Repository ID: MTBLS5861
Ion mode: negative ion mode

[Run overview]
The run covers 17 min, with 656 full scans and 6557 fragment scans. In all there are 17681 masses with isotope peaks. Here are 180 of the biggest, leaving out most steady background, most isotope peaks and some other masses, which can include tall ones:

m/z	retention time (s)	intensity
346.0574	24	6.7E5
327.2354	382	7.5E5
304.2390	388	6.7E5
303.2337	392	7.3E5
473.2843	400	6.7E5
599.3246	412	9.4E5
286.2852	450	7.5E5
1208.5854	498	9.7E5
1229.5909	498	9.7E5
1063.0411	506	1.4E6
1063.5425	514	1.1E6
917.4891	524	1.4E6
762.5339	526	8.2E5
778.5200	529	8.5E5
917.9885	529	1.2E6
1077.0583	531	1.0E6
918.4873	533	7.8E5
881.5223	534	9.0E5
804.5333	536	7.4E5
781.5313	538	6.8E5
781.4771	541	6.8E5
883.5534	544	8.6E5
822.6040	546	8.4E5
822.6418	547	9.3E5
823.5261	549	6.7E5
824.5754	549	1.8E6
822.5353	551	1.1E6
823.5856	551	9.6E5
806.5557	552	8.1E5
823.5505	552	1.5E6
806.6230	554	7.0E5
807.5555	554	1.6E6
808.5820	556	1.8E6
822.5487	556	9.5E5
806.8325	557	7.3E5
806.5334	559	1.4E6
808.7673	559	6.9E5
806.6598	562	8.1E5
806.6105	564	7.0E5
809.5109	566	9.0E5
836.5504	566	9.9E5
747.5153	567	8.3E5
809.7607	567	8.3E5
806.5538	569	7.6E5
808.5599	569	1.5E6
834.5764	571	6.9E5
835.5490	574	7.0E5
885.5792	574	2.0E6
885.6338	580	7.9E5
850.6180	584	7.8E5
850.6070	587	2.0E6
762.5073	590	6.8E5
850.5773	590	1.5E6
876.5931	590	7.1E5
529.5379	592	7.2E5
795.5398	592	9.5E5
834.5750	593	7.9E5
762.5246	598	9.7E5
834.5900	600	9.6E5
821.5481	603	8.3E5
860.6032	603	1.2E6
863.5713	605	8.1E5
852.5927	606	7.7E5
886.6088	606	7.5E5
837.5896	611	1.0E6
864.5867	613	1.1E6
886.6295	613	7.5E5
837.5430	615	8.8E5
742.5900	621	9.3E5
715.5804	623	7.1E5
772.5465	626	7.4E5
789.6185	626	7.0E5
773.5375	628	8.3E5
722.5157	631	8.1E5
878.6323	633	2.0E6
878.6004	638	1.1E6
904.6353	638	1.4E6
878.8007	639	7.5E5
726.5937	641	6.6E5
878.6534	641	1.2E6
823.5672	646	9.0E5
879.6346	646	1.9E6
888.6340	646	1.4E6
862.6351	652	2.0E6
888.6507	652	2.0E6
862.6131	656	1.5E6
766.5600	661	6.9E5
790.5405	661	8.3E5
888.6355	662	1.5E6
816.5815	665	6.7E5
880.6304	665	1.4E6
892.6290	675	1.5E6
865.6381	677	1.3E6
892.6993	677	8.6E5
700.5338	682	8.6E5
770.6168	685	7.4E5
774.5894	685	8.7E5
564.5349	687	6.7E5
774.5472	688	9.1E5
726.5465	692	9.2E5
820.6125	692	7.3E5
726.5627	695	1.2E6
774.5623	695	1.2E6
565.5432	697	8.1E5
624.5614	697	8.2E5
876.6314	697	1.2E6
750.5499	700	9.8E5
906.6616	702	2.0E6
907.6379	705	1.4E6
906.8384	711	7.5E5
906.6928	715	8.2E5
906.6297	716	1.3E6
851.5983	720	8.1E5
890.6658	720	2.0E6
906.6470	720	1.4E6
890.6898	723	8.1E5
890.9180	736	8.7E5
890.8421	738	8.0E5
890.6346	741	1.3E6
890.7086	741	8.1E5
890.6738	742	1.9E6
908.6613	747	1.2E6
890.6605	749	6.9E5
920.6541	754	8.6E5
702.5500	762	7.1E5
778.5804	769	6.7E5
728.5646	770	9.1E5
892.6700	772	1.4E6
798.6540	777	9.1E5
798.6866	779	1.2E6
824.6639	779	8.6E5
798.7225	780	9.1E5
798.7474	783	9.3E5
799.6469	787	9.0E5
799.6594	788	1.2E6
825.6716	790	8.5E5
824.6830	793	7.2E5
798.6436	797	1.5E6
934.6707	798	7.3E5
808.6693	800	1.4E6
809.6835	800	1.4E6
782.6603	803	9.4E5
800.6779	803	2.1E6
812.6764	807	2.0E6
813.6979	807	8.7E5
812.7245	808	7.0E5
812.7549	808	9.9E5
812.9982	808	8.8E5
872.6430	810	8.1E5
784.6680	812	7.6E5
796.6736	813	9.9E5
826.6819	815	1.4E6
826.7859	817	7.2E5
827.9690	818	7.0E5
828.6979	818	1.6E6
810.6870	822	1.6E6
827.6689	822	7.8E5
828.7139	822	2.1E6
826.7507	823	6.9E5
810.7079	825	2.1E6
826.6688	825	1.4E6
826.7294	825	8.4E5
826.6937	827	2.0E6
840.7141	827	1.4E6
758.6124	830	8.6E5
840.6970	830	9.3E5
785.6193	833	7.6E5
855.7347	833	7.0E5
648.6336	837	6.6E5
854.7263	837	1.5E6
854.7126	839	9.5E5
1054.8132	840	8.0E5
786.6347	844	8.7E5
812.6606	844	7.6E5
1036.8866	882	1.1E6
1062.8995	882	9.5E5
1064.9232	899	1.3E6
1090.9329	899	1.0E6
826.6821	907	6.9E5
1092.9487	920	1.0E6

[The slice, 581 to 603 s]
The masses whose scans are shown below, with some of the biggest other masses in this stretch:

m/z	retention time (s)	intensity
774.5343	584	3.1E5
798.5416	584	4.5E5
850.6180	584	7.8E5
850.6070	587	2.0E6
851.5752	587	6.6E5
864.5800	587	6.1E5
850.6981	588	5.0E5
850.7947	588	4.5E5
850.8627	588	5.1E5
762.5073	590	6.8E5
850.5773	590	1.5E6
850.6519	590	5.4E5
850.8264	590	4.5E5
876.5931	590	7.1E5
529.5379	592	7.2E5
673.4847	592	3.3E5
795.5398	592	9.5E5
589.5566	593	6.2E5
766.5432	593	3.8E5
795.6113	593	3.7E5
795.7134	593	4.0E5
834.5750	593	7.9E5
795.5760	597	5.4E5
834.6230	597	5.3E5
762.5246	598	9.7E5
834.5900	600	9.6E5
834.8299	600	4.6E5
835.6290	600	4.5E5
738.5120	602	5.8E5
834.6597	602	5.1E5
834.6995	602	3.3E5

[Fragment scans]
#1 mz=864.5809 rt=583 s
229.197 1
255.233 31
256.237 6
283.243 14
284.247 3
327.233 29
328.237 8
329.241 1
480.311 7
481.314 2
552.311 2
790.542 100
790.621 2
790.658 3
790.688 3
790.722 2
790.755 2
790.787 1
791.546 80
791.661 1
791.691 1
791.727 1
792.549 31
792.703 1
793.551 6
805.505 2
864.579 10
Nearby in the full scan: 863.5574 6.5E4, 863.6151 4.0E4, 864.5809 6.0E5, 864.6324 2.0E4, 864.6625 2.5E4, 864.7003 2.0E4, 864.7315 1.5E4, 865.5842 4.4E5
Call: The fragments point to phosphatidylcholine: PC 16:0_22:6, C46H80NO8P, [M+CH3COO]-.
Peaks: 864.579 precursor; 283.243 C21H31-; 255.233 C16H31O2-

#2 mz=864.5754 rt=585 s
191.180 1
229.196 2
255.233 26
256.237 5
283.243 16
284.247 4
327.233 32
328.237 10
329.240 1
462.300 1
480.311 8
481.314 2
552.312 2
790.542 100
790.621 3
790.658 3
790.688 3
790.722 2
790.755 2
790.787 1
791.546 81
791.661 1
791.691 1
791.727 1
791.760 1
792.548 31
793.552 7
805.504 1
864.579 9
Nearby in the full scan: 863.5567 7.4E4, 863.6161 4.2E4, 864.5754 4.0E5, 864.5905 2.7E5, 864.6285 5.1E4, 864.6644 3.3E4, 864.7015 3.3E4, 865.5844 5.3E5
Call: Level 3: C46H80NO8P | [M+CH3COO]- | PC 16:0_22:6 or isomer. (phosphatidylcholine).
Peaks: 864.579 precursor; 805.504 C45H74O10P- (loss of C3H9N); 552.312 C29H47NO7P-; 283.243 C21H31-; 255.233 C16H31O2-; 229.196 C17H25-; 191.180 C14H23-

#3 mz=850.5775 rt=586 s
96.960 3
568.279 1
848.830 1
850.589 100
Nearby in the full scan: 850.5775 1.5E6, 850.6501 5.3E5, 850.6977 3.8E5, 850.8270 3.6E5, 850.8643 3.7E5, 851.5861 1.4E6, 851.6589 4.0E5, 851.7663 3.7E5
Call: Probably SHexCer 38:1;O3, C44H85NO12S, as [M-H]-. (p = 0.82) The spectrum may be mixed.
Peaks: 568.279 C25H46NO11S-; 96.960 HO4S-

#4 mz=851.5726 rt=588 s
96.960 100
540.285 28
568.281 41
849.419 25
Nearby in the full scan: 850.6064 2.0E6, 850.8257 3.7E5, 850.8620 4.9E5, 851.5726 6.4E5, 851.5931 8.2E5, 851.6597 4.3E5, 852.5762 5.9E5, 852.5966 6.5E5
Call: Probably SHexCer 38:1;O3, C44H85NO12S, as [M-H]-. What was isolated is the M+1 isotope of that ion. (p = 0.73) The spectrum may be mixed.

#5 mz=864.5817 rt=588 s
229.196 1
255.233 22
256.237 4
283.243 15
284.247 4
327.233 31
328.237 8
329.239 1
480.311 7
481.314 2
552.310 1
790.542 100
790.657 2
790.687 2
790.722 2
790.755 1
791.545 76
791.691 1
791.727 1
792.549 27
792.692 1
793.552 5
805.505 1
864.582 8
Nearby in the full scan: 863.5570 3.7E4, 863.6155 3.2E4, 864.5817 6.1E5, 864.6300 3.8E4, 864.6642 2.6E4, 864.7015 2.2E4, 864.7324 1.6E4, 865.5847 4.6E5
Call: Level 3: PC 16:0_22:6 | C46H80NO8P | [M+CH3COO]-. Double-bond positions are not determined.
Peaks: 864.582 precursor; 283.243 C21H31-; 255.233 C16H31O2-

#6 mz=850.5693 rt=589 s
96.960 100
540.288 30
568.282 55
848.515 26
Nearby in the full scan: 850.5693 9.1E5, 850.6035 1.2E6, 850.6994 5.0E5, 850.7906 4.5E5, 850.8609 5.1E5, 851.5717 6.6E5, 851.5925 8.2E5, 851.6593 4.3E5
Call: Probably SHexCer 38:1;O3, C44H85NO12S, as [M-H]-. This scan alone may not settle the call. (p = 0.75) The spectrum may be mixed.
Peaks: 568.282 C25H46NO11S-; 540.288 C24H46NO10S-; 96.960 HO4S-

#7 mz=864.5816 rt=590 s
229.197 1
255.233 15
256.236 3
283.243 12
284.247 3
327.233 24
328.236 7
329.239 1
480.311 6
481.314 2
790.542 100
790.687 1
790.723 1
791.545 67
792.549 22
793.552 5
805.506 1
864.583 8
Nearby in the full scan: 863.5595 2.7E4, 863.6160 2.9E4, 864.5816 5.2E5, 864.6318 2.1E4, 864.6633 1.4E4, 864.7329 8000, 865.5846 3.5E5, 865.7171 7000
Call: phosphatidylcholine; PC 16:0_22:6; C46H80NO8P; [M+CH3COO]-.
Peaks: 864.583 precursor; 283.243 C21H31-; 255.233 C16H31O2-

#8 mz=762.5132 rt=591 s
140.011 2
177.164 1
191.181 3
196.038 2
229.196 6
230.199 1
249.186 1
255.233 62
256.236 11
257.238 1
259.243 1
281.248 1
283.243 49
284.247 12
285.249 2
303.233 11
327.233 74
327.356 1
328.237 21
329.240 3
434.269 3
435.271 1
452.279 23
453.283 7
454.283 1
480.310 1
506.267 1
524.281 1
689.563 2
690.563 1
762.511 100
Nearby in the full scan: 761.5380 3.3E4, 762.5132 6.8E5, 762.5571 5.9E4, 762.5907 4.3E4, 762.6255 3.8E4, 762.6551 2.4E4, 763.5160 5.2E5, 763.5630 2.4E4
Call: phosphatidylethanolamine; PE 16:0_22:6; C43H74NO8P; [M-H]-.
Peaks: 762.511 precursor; 303.233 C20H31O2-; 283.243 C21H31-; 255.233 C16H31O2-; 229.196 C17H25-

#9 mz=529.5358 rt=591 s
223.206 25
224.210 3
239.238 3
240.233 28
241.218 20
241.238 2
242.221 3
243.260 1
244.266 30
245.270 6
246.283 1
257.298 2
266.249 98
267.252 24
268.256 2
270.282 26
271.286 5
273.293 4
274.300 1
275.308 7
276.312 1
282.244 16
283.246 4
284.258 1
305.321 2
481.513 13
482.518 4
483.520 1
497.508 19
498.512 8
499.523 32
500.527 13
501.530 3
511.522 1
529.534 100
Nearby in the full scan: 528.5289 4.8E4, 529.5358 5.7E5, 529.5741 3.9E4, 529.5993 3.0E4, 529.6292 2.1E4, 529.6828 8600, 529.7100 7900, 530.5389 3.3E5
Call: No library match. Candidate ion formulas, none certain: C32H69N2O3-, score 0.73. If C32H69N2O3-: assigned ions: 499.523 C31H67N2O2-, 497.508 C31H65N2O2-, 481.513 C31H65N2O-, 282.244 C17H32NO2-, 270.282 C17H36NO-, 266.249 C17H32NO-, 244.266 C15H34NO-, 241.218 C15H29O2-, 240.233 C15H30NO-, 223.206 C15H27O-. Mass differences fit CH2O to 499.523, CH4O to 497.508.

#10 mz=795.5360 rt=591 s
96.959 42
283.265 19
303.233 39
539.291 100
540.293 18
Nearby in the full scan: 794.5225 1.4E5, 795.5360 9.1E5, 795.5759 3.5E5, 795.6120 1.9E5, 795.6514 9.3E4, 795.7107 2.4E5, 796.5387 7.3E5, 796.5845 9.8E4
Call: Tentatively CCCCCCCCCCCCCCCCOCC(COC1OC(CO)C(O)C(OS(=O)(=O)O)C1O)OC(=O)CCCCCCCCCCCCCCC or a related isomer (C41H80O12S, [M-H]-). (p = 0.64) The spectrum may be mixed.
Peaks: 539.291 C25H47O10S-; 303.233 C20H31O2-; 283.265 C18H35O2-; 96.959 HO4S-
Candidates for C41H80O12S [M-H]-, with the chance of each: CCCCCCCCCCCCCCCCOCC(COC1OC(CO)C(O)C(OS(=O)(=O)O)C1O)OC(=O)CCCCCCCCCCCCCCC (23%); CCCCCCCCCCCCCCCCCC(=O)OC(COCCCCCCCCCCCCCC)COC1OC(CO)C(O)C(OS(=O)(=O)O)C1O (3%); other (74%)

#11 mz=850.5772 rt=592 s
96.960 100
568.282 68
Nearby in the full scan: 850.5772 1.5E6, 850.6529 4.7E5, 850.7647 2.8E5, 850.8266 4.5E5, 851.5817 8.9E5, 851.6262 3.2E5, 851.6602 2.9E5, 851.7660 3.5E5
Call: Probably SHexCer 38:1;O3, C44H85NO12S, as [M-H]-. This scan alone may not settle the call. (p = 0.77) The spectrum may be mixed.
Peaks: 568.282 C25H46NO11S-; 96.960 HO4S-

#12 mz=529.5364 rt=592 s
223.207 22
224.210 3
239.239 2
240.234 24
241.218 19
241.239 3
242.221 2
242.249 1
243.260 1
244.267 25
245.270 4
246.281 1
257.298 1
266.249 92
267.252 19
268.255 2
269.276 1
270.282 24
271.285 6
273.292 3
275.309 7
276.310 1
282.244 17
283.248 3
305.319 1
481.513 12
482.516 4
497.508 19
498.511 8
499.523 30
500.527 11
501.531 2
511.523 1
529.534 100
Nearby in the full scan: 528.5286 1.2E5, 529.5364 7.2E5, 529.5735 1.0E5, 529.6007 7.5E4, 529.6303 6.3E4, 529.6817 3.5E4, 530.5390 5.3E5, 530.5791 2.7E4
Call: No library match. Candidate ion formulas, none certain: C32H69N2O3-, score 0.66. If C32H69N2O3-: assigned ions: 499.523 C31H67N2O2-, 497.508 C31H65N2O2-, 481.513 C31H65N2O-, 282.244 C17H32NO2-, 270.282 C17H36NO-, 266.249 C17H32NO-, 244.267 C15H34NO-, 241.218 C15H29O2-, 240.234 C15H30NO-, 223.207 C15H27O-. Mass differences fit CH2O to 499.523, CH4O to 497.508.

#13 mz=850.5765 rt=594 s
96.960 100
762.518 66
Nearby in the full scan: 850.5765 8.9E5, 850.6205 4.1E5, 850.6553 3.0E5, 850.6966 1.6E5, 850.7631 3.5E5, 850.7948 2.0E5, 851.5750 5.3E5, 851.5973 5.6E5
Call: Probably SHexCer 38:1;O3, C44H85NO12S, as [M-H]-. This scan alone may not settle the call. (p = 0.77) The spectrum may be mixed.
Peaks: 762.518 C40H76NO10S- (loss of C4H8O2); 96.960 HO4S-

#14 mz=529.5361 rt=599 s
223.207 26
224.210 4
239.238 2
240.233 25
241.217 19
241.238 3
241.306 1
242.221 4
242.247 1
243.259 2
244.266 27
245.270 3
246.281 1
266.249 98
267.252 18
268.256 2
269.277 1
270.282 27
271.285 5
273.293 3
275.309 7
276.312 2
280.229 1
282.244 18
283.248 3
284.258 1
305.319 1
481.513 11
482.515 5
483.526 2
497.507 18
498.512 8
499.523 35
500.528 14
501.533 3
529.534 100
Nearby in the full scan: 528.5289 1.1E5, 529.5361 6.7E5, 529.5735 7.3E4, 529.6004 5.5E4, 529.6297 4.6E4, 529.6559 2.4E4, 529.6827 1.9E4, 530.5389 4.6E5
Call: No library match. Candidate ion formulas, none certain: C32H69N2O3-, score 0.33. Mass differences fit CH2O to 499.523, CH4O to 497.507.

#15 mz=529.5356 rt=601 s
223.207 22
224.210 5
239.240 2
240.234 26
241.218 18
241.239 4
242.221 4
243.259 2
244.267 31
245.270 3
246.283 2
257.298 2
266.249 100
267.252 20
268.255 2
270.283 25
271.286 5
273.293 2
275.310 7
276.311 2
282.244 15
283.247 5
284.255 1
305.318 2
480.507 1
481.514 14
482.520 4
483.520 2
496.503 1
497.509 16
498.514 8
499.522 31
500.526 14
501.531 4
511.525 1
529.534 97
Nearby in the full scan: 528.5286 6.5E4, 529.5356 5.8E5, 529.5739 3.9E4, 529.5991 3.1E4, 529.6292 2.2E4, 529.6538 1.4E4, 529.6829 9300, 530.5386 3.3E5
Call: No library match. Candidate ion formulas, none certain: C32H69N2O3-, score 0.75. If C32H69N2O3-: assigned product ions: 499.522 C31H67N2O2-, 497.509 C31H65N2O2-, 481.514 C31H65N2O-, 282.244 C17H32NO2-, 270.283 C17H36NO-, 266.249 C17H32NO-, 244.267 C15H34NO-, 241.218 C15H29O2-, 240.234 C15H30NO-, 223.207 C15H27O-. Mass differences fit CH2O to 499.522, CH4O to 497.509.

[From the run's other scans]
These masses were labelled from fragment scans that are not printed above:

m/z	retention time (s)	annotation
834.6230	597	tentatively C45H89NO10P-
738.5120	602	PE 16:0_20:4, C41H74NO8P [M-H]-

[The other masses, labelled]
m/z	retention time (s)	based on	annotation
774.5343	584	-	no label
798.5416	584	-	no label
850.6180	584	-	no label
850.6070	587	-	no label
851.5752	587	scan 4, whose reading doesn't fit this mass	no label
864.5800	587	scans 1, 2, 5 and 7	PC 16:0_22:6, C46H80NO8P [M+CH3COO]-
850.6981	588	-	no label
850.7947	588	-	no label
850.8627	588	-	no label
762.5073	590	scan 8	PE 16:0_22:6, C43H74NO8P [M-H]-
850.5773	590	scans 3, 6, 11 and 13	likely SHexCer 38:1;O3, C44H85NO12S [M-H]- (the spectrum may be mixed)
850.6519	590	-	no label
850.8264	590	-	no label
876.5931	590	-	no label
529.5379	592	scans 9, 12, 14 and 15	no label
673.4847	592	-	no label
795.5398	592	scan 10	tentatively CCCCCCCCCCCCCCCCOCC(COC1OC(CO)C(O)C(OS(=O)(=O)O)C1O)OC(=O)CCCCCCCCCCCCCCC or an isomer, C41H80O12S [M-H]- (the spectrum may be mixed)
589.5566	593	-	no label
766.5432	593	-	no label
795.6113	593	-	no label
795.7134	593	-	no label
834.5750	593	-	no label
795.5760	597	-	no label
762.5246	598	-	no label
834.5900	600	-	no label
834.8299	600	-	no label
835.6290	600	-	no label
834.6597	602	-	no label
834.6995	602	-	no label